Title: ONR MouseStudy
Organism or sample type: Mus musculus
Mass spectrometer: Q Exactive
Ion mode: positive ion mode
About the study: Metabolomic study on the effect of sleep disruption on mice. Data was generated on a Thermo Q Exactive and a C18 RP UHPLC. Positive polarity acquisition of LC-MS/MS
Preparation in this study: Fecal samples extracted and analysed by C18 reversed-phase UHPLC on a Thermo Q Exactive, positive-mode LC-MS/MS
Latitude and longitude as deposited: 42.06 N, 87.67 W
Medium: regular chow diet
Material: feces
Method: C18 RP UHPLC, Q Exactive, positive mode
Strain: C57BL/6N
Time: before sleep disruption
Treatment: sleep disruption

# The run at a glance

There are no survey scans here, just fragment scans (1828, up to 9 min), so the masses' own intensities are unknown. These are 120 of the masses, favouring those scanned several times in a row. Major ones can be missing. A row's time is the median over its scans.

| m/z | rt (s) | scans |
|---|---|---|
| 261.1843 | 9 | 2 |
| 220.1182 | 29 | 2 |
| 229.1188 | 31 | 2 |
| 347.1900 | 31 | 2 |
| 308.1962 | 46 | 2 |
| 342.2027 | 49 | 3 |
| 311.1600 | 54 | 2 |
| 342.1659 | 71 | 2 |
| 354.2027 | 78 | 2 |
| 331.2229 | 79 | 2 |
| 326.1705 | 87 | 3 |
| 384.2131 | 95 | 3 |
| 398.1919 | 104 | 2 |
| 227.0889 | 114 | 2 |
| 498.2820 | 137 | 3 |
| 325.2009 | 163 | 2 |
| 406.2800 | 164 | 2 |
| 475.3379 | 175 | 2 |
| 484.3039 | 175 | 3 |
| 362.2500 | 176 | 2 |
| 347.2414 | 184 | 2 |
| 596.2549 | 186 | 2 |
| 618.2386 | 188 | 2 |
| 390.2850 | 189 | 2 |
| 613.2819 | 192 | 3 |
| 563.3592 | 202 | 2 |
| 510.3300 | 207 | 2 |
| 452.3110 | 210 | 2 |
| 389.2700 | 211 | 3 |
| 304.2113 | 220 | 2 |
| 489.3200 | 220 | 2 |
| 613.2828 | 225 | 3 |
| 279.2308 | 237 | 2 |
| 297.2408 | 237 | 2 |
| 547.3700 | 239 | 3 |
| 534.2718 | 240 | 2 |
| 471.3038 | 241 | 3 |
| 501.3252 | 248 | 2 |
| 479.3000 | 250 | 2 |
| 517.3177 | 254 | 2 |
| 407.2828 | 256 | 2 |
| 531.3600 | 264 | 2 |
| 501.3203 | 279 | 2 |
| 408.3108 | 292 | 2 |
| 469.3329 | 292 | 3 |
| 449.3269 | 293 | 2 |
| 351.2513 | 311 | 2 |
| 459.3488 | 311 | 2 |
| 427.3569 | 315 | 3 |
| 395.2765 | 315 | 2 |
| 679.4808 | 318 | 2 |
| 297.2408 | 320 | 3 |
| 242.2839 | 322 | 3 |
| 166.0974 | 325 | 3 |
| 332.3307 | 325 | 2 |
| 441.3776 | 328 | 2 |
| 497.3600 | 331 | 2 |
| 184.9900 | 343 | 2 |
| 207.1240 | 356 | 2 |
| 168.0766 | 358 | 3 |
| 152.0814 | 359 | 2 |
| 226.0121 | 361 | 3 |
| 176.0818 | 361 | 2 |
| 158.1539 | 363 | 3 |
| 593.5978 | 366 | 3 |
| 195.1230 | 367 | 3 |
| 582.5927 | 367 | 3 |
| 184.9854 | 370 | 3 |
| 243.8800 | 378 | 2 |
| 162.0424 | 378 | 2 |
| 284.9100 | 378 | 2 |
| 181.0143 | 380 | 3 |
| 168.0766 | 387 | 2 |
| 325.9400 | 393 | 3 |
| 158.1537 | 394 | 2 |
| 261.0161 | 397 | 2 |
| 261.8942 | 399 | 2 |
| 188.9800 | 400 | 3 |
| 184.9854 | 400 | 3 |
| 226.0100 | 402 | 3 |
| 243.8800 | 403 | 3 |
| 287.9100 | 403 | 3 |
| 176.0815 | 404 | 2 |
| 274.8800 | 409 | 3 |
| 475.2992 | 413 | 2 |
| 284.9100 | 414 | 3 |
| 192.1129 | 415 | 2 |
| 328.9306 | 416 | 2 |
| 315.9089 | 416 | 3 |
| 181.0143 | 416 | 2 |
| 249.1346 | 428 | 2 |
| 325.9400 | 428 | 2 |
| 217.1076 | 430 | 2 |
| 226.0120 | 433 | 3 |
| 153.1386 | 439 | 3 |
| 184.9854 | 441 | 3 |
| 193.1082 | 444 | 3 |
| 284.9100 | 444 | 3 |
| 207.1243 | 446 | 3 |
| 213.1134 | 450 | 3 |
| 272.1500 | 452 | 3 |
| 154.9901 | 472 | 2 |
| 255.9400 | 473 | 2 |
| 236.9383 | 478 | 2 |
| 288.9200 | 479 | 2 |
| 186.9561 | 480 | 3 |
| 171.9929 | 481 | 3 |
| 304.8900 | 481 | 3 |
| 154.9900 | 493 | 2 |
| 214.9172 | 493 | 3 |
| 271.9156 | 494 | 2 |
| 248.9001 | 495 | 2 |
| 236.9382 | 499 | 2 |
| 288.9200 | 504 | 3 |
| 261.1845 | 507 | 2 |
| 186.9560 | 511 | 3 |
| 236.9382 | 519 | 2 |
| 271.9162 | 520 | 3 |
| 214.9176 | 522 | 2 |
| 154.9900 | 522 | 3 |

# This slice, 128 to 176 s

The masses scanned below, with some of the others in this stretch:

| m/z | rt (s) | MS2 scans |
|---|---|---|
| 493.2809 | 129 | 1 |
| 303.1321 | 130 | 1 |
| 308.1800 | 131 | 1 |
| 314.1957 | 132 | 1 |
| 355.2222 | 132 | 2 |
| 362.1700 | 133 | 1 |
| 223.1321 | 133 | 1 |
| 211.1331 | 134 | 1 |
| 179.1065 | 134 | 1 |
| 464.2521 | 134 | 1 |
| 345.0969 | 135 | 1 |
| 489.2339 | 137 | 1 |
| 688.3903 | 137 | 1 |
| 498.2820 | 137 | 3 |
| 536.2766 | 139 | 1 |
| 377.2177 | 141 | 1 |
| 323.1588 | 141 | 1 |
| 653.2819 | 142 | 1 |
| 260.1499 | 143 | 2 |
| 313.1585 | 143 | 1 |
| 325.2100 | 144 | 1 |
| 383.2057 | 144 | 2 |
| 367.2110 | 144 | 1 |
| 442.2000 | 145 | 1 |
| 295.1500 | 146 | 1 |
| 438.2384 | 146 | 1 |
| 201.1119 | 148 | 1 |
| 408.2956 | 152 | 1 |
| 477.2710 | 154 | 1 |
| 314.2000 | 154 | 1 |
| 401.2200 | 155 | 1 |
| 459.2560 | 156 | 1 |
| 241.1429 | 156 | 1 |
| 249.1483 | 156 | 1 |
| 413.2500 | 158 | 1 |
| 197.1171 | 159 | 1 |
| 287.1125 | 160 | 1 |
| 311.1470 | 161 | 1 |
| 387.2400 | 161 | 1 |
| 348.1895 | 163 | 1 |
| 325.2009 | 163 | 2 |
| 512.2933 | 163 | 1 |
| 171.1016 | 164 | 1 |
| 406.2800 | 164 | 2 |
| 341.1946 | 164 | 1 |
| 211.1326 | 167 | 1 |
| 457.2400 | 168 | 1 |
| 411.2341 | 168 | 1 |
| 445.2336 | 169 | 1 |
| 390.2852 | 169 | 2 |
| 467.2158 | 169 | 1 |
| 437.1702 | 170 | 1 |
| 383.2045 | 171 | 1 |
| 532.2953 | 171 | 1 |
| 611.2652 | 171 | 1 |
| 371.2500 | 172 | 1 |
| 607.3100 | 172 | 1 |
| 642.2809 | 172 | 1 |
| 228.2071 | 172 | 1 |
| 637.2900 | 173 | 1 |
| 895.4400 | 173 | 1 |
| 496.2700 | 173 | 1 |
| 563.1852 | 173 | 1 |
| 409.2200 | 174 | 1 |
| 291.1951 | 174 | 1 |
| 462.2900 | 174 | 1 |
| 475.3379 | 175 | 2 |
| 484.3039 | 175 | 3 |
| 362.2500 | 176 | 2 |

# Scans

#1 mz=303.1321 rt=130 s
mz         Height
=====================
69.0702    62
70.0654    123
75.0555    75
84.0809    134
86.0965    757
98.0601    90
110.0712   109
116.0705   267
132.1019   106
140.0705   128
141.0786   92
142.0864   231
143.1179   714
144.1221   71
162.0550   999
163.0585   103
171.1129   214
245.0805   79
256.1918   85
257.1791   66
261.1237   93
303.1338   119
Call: Likely formula C16H18N2O4 ([M+H]+, ion C16H19N2O4+).
Peaks: 303.1338 C16H19N2O4+ (precursor) | 261.1237 C14H17N2O3+ (C2H2O lost) | 245.0805 C14H13O4+ (C2H6N2 lost) | 171.1129 C8H15N2O2+ (C8H4O2 lost) | 162.0550 C9H8NO2+ (C7H11NO2 lost) | 142.0864 C7H12NO2+ (C9H7NO2 lost) | 140.0705 C7H10NO2+ (C9H9NO2 lost) | 132.1019 C6H14NO2+ (C10H5NO2 lost) | 116.0705 C5H10NO2+ (C11H9NO2 lost) | 98.0601 C5H8NO+ | 86.0965 C5H12N+ | 84.0809 C5H10N+ | 75.0555 C2H7N2O+ | 70.0654 C4H8N+ | 69.0702 C5H9+

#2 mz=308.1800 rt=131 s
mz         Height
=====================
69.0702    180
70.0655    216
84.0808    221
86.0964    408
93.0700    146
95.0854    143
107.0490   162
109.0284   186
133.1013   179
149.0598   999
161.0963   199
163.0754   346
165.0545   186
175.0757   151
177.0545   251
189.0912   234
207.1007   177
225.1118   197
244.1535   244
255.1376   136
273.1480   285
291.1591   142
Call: Small ions: 133.1013 C10H13+, 95.0854 C7H11+, 93.0700 C7H9+, 86.0964 C5H12N+, 84.0808 C5H10N+, 70.0655 C4H8N+, 69.0702 C5H9+. Possible markers: 86.0964 (leucine or isoleucine immonium), 84.0808 (lysine or pipecolate immonium), 70.0655 (proline immonium). No formula scored well. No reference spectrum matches.

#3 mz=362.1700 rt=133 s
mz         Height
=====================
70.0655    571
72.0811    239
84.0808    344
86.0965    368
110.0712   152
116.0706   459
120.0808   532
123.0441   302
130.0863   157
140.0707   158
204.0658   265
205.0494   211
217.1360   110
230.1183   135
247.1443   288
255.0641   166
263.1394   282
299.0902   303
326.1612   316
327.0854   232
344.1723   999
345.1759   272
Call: Small ions: 120.0808 C8H10N+, 116.0706 C5H10NO2+, 86.0965 C5H12N+, 84.0808 C5H10N+, 72.0811 C4H10N+, 70.0655 C4H8N+. Possible markers: 120.0808 (phenylalanine immonium), 86.0965 (leucine or isoleucine immonium), 84.0808 (lysine or pipecolate immonium). No formula scored well. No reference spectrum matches.

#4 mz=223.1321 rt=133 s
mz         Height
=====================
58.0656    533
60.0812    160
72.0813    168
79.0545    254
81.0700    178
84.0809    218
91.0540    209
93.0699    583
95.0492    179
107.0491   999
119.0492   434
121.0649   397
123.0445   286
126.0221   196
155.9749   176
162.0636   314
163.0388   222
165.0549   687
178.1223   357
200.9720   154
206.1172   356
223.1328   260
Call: Small ions: 93.0699 C7H9+, 91.0540 C7H7+, 84.0809 C5H10N+, 81.0700 C6H9+, 79.0545 C6H7+, 72.0813 C4H10N+, 60.0812 C3H10N+, 58.0656 C3H8N+. Possible markers: 91.0540 (benzyl or tropylium), 84.0809 (lysine or pipecolate immonium). No formula scored well. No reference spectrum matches.

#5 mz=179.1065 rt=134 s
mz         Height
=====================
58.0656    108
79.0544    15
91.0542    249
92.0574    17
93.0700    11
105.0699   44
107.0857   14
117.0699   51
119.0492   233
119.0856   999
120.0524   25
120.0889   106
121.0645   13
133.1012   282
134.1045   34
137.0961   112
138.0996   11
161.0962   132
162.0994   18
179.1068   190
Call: Likely formula C11H14O2 ([M+H]+, ion C11H15O2+).
Peaks: 179.1068 C11H15O2+ (precursor) | 161.0962 C11H13O+ (H2O lost) | 137.0961 C9H13O+ (C2H2O lost) | 133.1012 C10H13+ (CH2O2 lost) | 119.0856 C9H11+ (C2H4O2 lost) | 119.0492 C8H7O+ (C3H8O lost) | 117.0699 C9H9+ (C2H6O2 lost) | 105.0699 C8H9+ (C3H6O2 lost) | 91.0542 C7H7+ (C4H8O2 lost)

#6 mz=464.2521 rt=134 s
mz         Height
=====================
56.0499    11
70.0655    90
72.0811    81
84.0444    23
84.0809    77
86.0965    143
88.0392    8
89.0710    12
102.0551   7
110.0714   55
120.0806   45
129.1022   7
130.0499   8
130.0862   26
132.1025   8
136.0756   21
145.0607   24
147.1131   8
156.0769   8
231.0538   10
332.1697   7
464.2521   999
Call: Likely formula C22H33N5O6 ([M+H]+, ion C22H34N5O6+). A better scan would help confirm this.
Structure candidates for C22H33N5O6 [M+H]+, most likely first: CCC(C)C(NC(=O)C(C)NC(=O)CNC(=O)C(N)Cc1ccccc1)C(=O)NCC(=O)O (in silico) (12%) | something else (88%)
Peaks: 464.2521 C22H34N5O6+ (precursor) | 156.0769 C6H10N3O2+ | 147.1131 C6H15N2O2+ | 145.0607 C5H9N2O3+ | 136.0756 C8H10NO+ | 132.1025 C6H14NO2+ | 130.0862 C6H12NO2+ | 130.0499 C5H8NO3+ | 129.1022 C6H13N2O+ | 120.0806 C8H10N+ | 110.0714 C5H8N3+ | 102.0551 C4H8NO2+ | 89.0710 C3H9N2O+ | 88.0392 C3H6NO2+ | 86.0965 C5H12N+ | 84.0809 C5H10N+ | 84.0444 C4H6NO+ | 72.0811 C4H10N+ | 70.0655 C4H8N+ | 56.0499 C3H6N+

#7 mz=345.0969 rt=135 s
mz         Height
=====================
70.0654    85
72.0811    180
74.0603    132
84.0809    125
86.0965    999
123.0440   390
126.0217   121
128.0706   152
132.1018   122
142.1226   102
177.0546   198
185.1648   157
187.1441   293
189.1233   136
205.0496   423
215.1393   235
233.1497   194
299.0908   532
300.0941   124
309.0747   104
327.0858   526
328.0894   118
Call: Mass differences fit H2O to 327.0858, 2 H2O to 309.0747, CH2O2 to 299.0908. Small ions: 86.0965 C5H12N+, 84.0809 C5H10N+, 74.0603 C3H8NO+, 72.0811 C4H10N+, 70.0654 C4H8N+. Possible markers: 86.0965 (leucine or isoleucine immonium). Tentative formulas, best first: C16H19ClN2NaO3+, score 0.13. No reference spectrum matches.

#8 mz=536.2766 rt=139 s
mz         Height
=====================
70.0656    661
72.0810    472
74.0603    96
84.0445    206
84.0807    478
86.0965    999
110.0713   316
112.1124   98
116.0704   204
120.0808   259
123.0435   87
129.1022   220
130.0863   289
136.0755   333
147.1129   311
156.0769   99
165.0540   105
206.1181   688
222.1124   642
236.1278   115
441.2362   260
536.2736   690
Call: Small ions: 120.0808 C8H10N+, 116.0704 C5H10NO2+, 112.1124 C7H14N+, 86.0965 C5H12N+, 84.0807 C5H10N+, 84.0445 C4H6NO+, 74.0603 C3H8NO+, 72.0810 C4H10N+, 70.0656 C4H8N+. Possible markers: 120.0808 (phenylalanine immonium), 86.0965 (leucine or isoleucine immonium), 84.0807 (lysine or pipecolate immonium). No formula scored well. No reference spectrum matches.

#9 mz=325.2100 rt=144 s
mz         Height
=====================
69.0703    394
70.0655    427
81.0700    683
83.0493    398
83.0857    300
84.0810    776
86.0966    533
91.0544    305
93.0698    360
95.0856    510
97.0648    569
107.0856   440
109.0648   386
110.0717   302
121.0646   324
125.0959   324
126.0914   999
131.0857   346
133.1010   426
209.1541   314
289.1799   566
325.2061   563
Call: Small ions: 133.1010 C10H13+, 131.0857 C10H11+, 107.0856 C8H11+, 95.0856 C7H11+, 93.0698 C7H9+, 91.0544 C7H7+, 86.0966 C5H12N+, 84.0810 C5H10N+, 83.0857 C6H11+, 81.0700 C6H9+, 70.0655 C4H8N+, 69.0703 C5H9+. Possible markers: 91.0544 (benzyl or tropylium), 86.0966 (leucine or isoleucine immonium), 84.0810 (lysine or pipecolate immonium). Tentative formulas, best first: C17H29N2O4+, score 0.11. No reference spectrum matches.

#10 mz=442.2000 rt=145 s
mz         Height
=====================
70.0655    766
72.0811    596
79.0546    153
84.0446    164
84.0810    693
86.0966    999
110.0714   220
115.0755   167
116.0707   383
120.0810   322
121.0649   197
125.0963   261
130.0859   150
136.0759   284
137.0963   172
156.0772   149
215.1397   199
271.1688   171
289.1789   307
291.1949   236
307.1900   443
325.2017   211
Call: Small ions: 120.0810 C8H10N+, 116.0707 C5H10NO2+, 86.0966 C5H12N+, 84.0810 C5H10N+, 84.0446 C4H6NO+, 79.0546 C6H7+, 72.0811 C4H10N+, 70.0655 C4H8N+. Possible markers: 120.0810 (phenylalanine immonium), 86.0966 (leucine or isoleucine immonium), 84.0810 (lysine or pipecolate immonium). Tentative formulas, best first: C20H32N3O6S+, score 0.13. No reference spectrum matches.

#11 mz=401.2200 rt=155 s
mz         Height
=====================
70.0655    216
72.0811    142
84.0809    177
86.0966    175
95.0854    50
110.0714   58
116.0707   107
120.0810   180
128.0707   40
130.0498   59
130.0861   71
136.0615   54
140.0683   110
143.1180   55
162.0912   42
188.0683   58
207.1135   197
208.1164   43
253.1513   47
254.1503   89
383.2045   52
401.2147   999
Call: Small ions: 130.0498 C5H8NO3+, 120.0810 C8H10N+, 116.0707 C5H10NO2+, 95.0854 C7H11+, 86.0966 C5H12N+, 84.0809 C5H10N+, 72.0811 C4H10N+, 70.0655 C4H8N+. Possible markers: 120.0810 (phenylalanine immonium), 86.0966 (leucine or isoleucine immonium), 84.0809 (lysine or pipecolate immonium). No formula scored well. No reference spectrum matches.

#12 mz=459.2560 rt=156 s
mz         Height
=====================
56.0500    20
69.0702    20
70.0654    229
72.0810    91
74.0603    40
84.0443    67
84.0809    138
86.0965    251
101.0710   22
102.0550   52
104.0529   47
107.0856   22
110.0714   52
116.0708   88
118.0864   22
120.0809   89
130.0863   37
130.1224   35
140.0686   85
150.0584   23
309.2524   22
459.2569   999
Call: Small ions: 120.0809 C8H10N+, 118.0864 C5H12NO2+, 116.0708 C5H10NO2+, 107.0856 C8H11+, 102.0550 C4H8NO2+, 101.0710 C4H9N2O+, 86.0965 C5H12N+, 84.0809 C5H10N+, 84.0443 C4H6NO+, 74.0603 C3H8NO+, 72.0810 C4H10N+, 70.0654 C4H8N+, 69.0702 C5H9+, 56.0500 C3H6N+. Possible markers: 120.0809 (phenylalanine immonium), 86.0965 (leucine or isoleucine immonium), 84.0809 (lysine or pipecolate immonium). No formula scored well. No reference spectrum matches.

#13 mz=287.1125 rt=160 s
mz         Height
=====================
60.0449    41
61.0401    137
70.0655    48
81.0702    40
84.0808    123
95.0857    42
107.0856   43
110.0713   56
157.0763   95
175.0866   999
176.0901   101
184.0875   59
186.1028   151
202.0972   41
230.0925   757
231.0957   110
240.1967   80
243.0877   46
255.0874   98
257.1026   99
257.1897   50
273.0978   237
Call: Ion formula probably C14H15N4O3+.
Peaks: 273.0978 C13H13N4O3+ (CH2 lost) | 257.1026 C13H13N4O2+ (CH2O lost) | 255.0874 C13H11N4O2+ (CH4O lost) | 243.0877 C12H11N4O2+ (C2H4O lost) | 230.0925 C12H12N3O2+ (C2H3NO lost) | 202.0972 C11H12N3O+ (C3H3NO2 lost) | 186.1028 C11H12N3+ (C3H3NO3 lost) | 184.0875 C11H10N3+ (C3H5NO3 lost) | 175.0866 C10H11N2O+ (C4H4N2O2 lost) | 157.0763 C10H9N2+ (C4H6N2O3 lost) | 110.0713 C5H8N3+ (C9H7NO3 lost) | 107.0856 C8H11+ (C6H4N4O3 lost) | 95.0857 C7H11+ (C7H4N4O3 lost) | 84.0808 C5H10N+ | 81.0702 C6H9+ | 70.0655 C4H8N+ | 60.0449 C2H6NO+

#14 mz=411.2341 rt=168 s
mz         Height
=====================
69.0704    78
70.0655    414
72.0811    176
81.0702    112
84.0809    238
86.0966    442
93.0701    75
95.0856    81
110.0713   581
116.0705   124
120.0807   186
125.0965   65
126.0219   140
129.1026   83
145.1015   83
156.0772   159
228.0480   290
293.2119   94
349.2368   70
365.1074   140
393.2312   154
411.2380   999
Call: Small ions: 145.1015 C11H13+, 120.0807 C8H10N+, 116.0705 C5H10NO2+, 95.0856 C7H11+, 93.0701 C7H9+, 86.0966 C5H12N+, 84.0809 C5H10N+, 81.0702 C6H9+, 72.0811 C4H10N+, 70.0655 C4H8N+, 69.0704 C5H9+. Possible markers: 120.0807 (phenylalanine immonium), 86.0966 (leucine or isoleucine immonium), 84.0809 (lysine or pipecolate immonium). No formula scored well. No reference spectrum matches.

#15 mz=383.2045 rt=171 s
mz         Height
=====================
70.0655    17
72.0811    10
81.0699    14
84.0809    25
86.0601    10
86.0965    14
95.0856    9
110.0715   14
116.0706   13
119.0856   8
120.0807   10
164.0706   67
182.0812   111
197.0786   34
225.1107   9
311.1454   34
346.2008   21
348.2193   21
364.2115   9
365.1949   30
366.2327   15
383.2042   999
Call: Mass differences fit H2O to 365.1949. Small ions: 120.0807 C8H10N+, 119.0856 C9H11+, 116.0706 C5H10NO2+, 95.0856 C7H11+, 86.0965 C5H12N+, 86.0601 C4H8NO+, 84.0809 C5H10N+, 81.0699 C6H9+, 72.0811 C4H10N+, 70.0655 C4H8N+. Possible markers: 84.0809 (lysine or pipecolate immonium), 70.0655 (proline immonium). No formula scored well. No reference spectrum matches.

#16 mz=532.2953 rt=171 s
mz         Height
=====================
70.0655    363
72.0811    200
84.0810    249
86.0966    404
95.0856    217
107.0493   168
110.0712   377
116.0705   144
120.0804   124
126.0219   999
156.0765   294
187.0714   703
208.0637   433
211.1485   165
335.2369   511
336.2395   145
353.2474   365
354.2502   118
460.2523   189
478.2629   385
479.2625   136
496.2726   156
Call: Likely formula C26H45NO8S ([M+H]+, ion C26H46NO8S+). Likely class: Steroids and steroid derivatives.
Structure candidates for C26H45NO8S [M+H]+, most likely first: CC(CCC(=O)NCCS(=O)(=O)O)C1CCC2(O)C3C(O)CC4CC(O)CC(O)C4(C)C3CCC12C (4%) | CC(CCC(=O)NCCS(=O)(=O)O)C1CCC2C3C(O)C(O)C4CC(O)CCC4(C)C3CC(O)C12C (in silico) (3%) | CC(CCC(=O)NCCS(=O)(=O)O)C1C(O)CC2C3C(O)C(O)C4CC(O)CCC4(C)C3CCC21C (in silico) (3%) | something else (90%)
Peaks: 496.2726 C26H42NO6S+ (2 H2O lost) | 478.2629 C26H40NO5S+ (3 H2O lost) | 460.2523 C26H38NO4S+ | 353.2474 C24H33O2+ | 335.2369 C24H31O+ | 211.1485 C16H19+ | 208.0637 C7H14NO4S+ | 126.0219 C2H8NO3S+ | 120.0804 C8H10N+ | 116.0705 C5H10NO2+ | 107.0493 C7H7O+ | 95.0856 C7H11+ | 86.0966 C5H12N+ | 84.0810 C5H10N+ | 72.0811 C4H10N+ | 70.0655 C4H8N+

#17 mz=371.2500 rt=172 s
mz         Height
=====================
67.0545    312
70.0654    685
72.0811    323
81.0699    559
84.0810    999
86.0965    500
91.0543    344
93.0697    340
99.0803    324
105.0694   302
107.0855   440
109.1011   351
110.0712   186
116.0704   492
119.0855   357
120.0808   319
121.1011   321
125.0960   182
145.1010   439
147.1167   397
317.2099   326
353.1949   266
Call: Small ions: 147.1167 C11H15+, 145.1010 C11H13+, 120.0808 C8H10N+, 119.0855 C9H11+, 116.0704 C5H10NO2+, 109.1011 C8H13+, 107.0855 C8H11+, 105.0694 C8H9+, 93.0697 C7H9+, 91.0543 C7H7+, 86.0965 C5H12N+, 84.0810 C5H10N+, 81.0699 C6H9+, 72.0811 C4H10N+, 70.0654 C4H8N+, 67.0545 C5H7+. Possible markers: 120.0808 (phenylalanine immonium), 91.0543 (benzyl or tropylium), 86.0965 (leucine or isoleucine immonium). No formula scored well. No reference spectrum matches.

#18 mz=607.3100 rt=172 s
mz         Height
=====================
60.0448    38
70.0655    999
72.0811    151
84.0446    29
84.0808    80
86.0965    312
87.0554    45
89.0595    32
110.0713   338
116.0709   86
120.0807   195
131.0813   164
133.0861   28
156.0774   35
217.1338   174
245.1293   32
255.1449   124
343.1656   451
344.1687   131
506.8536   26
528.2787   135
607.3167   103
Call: Likely formula C33H42N4O7 ([M+H]+, ion C33H43N4O7+). A better scan would help confirm this.
Peaks: 607.3167 C33H43N4O7+ (precursor) | 343.1656 C19H23N2O4+ | 217.1338 C13H17N2O+ | 131.0813 C5H11N2O2+ | 120.0807 C8H10N+ | 116.0709 C5H10NO2+ | 110.0713 C5H8N3+ | 87.0554 C3H7N2O+ | 86.0965 C5H12N+ | 84.0808 C5H10N+ | 72.0811 C4H10N+ | 70.0655 C4H8N+

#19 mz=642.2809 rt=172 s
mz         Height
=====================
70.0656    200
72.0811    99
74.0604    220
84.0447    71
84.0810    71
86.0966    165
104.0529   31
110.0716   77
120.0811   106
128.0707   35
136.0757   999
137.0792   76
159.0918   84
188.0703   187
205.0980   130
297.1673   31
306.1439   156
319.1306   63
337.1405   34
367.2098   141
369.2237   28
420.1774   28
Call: Likely formula C31H39N5O10 ([M+H]+, ion C31H40N5O10+).
Structure candidates for C31H39N5O10 [M+H]+, most likely first: CC(O)C(=O)NC(C(=O)NC(Cc1ccc(O)cc1)C(=O)NC(C(=O)NC(Cc1c[nH]c2ccccc12)C(=O)O)C(C)O)C(C)O (in silico) (10%) | something else (90%)
Peaks: 306.1439 C15H20N3O4+ | 205.0980 C11H13N2O2+ | 188.0703 C11H10NO2+ | 159.0918 C10H11N2+ | 136.0757 C8H10NO+ | 120.0811 C8H10N+ | 110.0716 C5H8N3+ | 86.0966 C5H12N+ | 84.0810 C5H10N+ | 84.0447 C4H6NO+ | 74.0604 C3H8NO+ | 72.0811 C4H10N+ | 70.0656 C4H8N+

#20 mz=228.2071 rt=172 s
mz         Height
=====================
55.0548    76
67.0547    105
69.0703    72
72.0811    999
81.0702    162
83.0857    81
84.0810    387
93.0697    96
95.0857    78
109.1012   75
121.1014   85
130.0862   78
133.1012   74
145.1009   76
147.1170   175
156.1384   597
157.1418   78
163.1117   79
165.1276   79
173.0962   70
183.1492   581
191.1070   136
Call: The ion is C12H26N3O+. A better scan would help confirm this.
Peaks: 183.1492 C10H19N2O+ (C2H7N lost) | 156.1384 C9H18NO+ (C3H8N2 lost) | 109.1012 C8H13+ (C4H13N3O lost) | 95.0857 C7H11+ (C5H15N3O lost) | 93.0697 C7H9+ | 84.0810 C5H10N+ (C7H16N2O lost) | 83.0857 C6H11+ (C6H15N3O lost) | 81.0702 C6H9+ (C6H17N3O lost) | 72.0811 C4H10N+ (C8H16N2O lost) | 69.0703 C5H9+ (C7H17N3O lost) | 67.0547 C5H7+ (C7H19N3O lost) | 55.0548 C4H7+ (C8H19N3O lost)

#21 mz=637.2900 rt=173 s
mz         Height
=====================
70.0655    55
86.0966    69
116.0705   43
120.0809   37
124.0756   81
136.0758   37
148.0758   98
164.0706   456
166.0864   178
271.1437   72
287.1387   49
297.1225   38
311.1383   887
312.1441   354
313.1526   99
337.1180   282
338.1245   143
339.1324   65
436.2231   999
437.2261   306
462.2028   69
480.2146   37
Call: Likely formula C33H40N4O9 ([M+H]+, ion C33H41N4O9+).
Peaks: 462.2028 C26H28N3O5+ (C7H13NO4 lost) | 436.2231 C25H30N3O4+ | 338.1245 C16H20NO7+ | 337.1180 C19H17N2O4+ | 311.1383 C18H19N2O3+ | 287.1387 C16H19N2O3+ | 271.1437 C16H19N2O2+ | 166.0864 C9H12NO2+ | 164.0706 C9H10NO2+ | 148.0758 C9H10NO+ | 124.0756 C7H10NO+ | 116.0705 C5H10NO2+ | 86.0966 C5H12N+ | 70.0655 C4H8N+

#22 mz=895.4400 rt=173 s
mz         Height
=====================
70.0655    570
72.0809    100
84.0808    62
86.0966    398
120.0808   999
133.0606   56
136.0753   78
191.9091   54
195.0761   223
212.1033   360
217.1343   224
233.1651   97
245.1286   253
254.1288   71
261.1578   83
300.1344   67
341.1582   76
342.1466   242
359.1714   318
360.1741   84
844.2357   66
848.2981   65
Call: Small ions: 120.0808 C8H10N+, 86.0966 C5H12N+, 84.0808 C5H10N+, 72.0809 C4H10N+, 70.0655 C4H8N+. Possible markers: 120.0808 (phenylalanine immonium), 86.0966 (leucine or isoleucine immonium), 70.0655 (proline immonium). No formula scored well. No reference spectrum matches.

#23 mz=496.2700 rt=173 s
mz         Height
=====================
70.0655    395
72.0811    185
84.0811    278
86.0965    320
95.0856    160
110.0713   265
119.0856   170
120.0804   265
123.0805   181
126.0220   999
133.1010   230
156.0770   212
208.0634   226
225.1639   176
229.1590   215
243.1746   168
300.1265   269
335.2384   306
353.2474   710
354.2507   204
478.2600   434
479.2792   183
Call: The ion is C26H42NO6S+. Likely class: Steroids and steroid derivatives. A better scan would help confirm this.
Peaks: 478.2600 C26H40NO5S+ (H2O lost) | 353.2474 C24H33O2+ | 300.1265 C14H22NO4S+ (C12H20O2 lost) | 243.1746 C17H23O+ | 229.1590 C16H21O+ | 225.1639 C17H21+ | 208.0634 C7H14NO4S+ | 133.1010 C10H13+ | 126.0220 C2H8NO3S+ | 123.0805 C8H11O+ | 120.0804 C8H10N+ | 119.0856 C9H11+ | 95.0856 C7H11+ | 86.0965 C5H12N+ | 84.0811 C5H10N+ | 72.0811 C4H10N+ | 70.0655 C4H8N+

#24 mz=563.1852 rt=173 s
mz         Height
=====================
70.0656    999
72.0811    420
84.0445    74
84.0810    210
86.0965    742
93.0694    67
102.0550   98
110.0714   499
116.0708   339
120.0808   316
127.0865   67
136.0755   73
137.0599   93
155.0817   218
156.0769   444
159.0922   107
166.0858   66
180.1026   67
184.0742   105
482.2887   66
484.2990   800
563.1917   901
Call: Likely formula C27H32N4O7 ([M+K]+, ion C27H32KN4O7+).
Peaks: 563.1917 C27H32KN4O7+ (precursor) | 180.1026 C10H14NO2+ | 166.0858 C9H12NO2+ | 159.0922 C10H11N2+ | 156.0769 C6H10N3O2+ | 155.0817 C7H11N2O2+ | 137.0599 C8H9O2+ | 136.0755 C8H10NO+ | 127.0865 C6H11N2O+ | 120.0808 C8H10N+ | 116.0708 C5H10NO2+ | 110.0714 C5H8N3+ | 102.0550 C4H8NO2+ | 93.0694 C7H9+ | 86.0965 C5H12N+ | 84.0810 C5H10N+ | 84.0445 C4H6NO+ | 72.0811 C4H10N+ | 70.0656 C4H8N+

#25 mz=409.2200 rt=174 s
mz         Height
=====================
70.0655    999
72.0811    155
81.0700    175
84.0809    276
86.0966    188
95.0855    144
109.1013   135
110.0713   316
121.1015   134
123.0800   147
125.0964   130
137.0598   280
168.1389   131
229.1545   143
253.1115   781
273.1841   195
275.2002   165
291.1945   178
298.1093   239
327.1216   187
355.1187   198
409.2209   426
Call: Small ions: 168.1389 C10H18NO+, 109.1013 C8H13+, 95.0855 C7H11+, 86.0966 C5H12N+, 84.0809 C5H10N+, 81.0700 C6H9+, 72.0811 C4H10N+, 70.0655 C4H8N+. Possible markers: 86.0966 (leucine or isoleucine immonium), 84.0809 (lysine or pipecolate immonium), 70.0655 (proline immonium). No formula scored well. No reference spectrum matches.

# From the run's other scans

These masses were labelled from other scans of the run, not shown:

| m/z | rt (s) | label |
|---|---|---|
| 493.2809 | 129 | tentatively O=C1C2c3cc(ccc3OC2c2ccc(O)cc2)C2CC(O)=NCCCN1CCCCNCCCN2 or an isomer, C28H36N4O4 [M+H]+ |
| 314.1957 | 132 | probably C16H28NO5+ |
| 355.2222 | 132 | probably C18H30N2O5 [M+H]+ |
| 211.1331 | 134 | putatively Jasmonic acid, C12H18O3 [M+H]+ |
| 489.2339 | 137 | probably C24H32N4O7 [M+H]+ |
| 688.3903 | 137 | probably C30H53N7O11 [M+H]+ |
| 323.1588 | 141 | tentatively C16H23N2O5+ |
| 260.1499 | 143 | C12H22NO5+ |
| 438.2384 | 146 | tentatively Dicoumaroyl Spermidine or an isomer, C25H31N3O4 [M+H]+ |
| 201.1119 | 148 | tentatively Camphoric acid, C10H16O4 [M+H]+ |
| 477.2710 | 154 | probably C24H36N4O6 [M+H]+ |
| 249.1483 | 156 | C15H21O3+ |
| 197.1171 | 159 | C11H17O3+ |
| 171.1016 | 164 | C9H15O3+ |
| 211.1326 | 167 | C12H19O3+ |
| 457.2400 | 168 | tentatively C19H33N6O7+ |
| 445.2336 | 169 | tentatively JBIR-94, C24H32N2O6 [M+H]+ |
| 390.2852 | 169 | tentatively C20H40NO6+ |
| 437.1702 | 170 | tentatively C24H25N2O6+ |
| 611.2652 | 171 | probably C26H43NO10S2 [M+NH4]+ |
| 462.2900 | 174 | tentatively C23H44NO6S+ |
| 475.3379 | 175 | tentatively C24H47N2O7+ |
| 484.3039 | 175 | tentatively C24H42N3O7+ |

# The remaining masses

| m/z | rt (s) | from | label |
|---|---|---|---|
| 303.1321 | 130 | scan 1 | probably C16H18N2O4 [M+H]+ |
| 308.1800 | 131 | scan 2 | unassigned |
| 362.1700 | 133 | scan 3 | unassigned |
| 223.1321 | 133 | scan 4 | unassigned |
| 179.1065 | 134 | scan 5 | probably C11H14O2 [M+H]+ |
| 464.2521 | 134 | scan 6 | probably C22H33N5O6 [M+H]+ |
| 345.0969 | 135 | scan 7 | unassigned |
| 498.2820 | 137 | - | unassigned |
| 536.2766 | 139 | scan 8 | unassigned |
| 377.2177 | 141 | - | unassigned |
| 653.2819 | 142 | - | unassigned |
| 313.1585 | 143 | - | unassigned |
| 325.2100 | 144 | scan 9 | unassigned |
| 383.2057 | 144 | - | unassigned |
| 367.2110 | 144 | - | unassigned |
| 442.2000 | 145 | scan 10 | unassigned |
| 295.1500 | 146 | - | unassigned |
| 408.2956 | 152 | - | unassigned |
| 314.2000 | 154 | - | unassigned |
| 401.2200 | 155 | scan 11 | unassigned |
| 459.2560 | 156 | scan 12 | unassigned |
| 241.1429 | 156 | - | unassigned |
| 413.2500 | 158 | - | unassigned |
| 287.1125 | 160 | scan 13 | tentatively C14H15N4O3+ |
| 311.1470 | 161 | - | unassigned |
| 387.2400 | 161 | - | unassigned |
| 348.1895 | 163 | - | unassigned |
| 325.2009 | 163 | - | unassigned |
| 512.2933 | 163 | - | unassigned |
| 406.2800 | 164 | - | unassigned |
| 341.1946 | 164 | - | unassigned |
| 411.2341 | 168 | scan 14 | unassigned |
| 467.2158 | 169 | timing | probably [M+Na]+ of the molecule that gives 445.2336 (tentatively JBIR-94) |
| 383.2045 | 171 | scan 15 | unassigned |
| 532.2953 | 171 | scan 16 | probably C26H45NO8S [M+H]+ |
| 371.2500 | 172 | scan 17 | unassigned |
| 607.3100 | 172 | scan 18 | probably C33H42N4O7 [M+H]+ |
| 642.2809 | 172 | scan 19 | probably C31H39N5O10 [M+H]+ |
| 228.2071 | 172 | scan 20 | probably C12H26N3O+ |
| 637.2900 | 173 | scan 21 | probably C33H40N4O9 [M+H]+ |
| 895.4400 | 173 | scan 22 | unassigned |
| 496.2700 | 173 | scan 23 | probably C26H42NO6S+ |
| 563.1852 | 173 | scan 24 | probably C27H32N4O7 [M+K]+ |
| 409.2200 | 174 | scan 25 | unassigned |
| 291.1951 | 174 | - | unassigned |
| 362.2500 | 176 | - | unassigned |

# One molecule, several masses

- At 169 s, 2 masses probably come from one molecule, tentatively JBIR-94 (C24H32N2O6): 445.2336 [M+H]+ and 467.2158 [M+Na]+.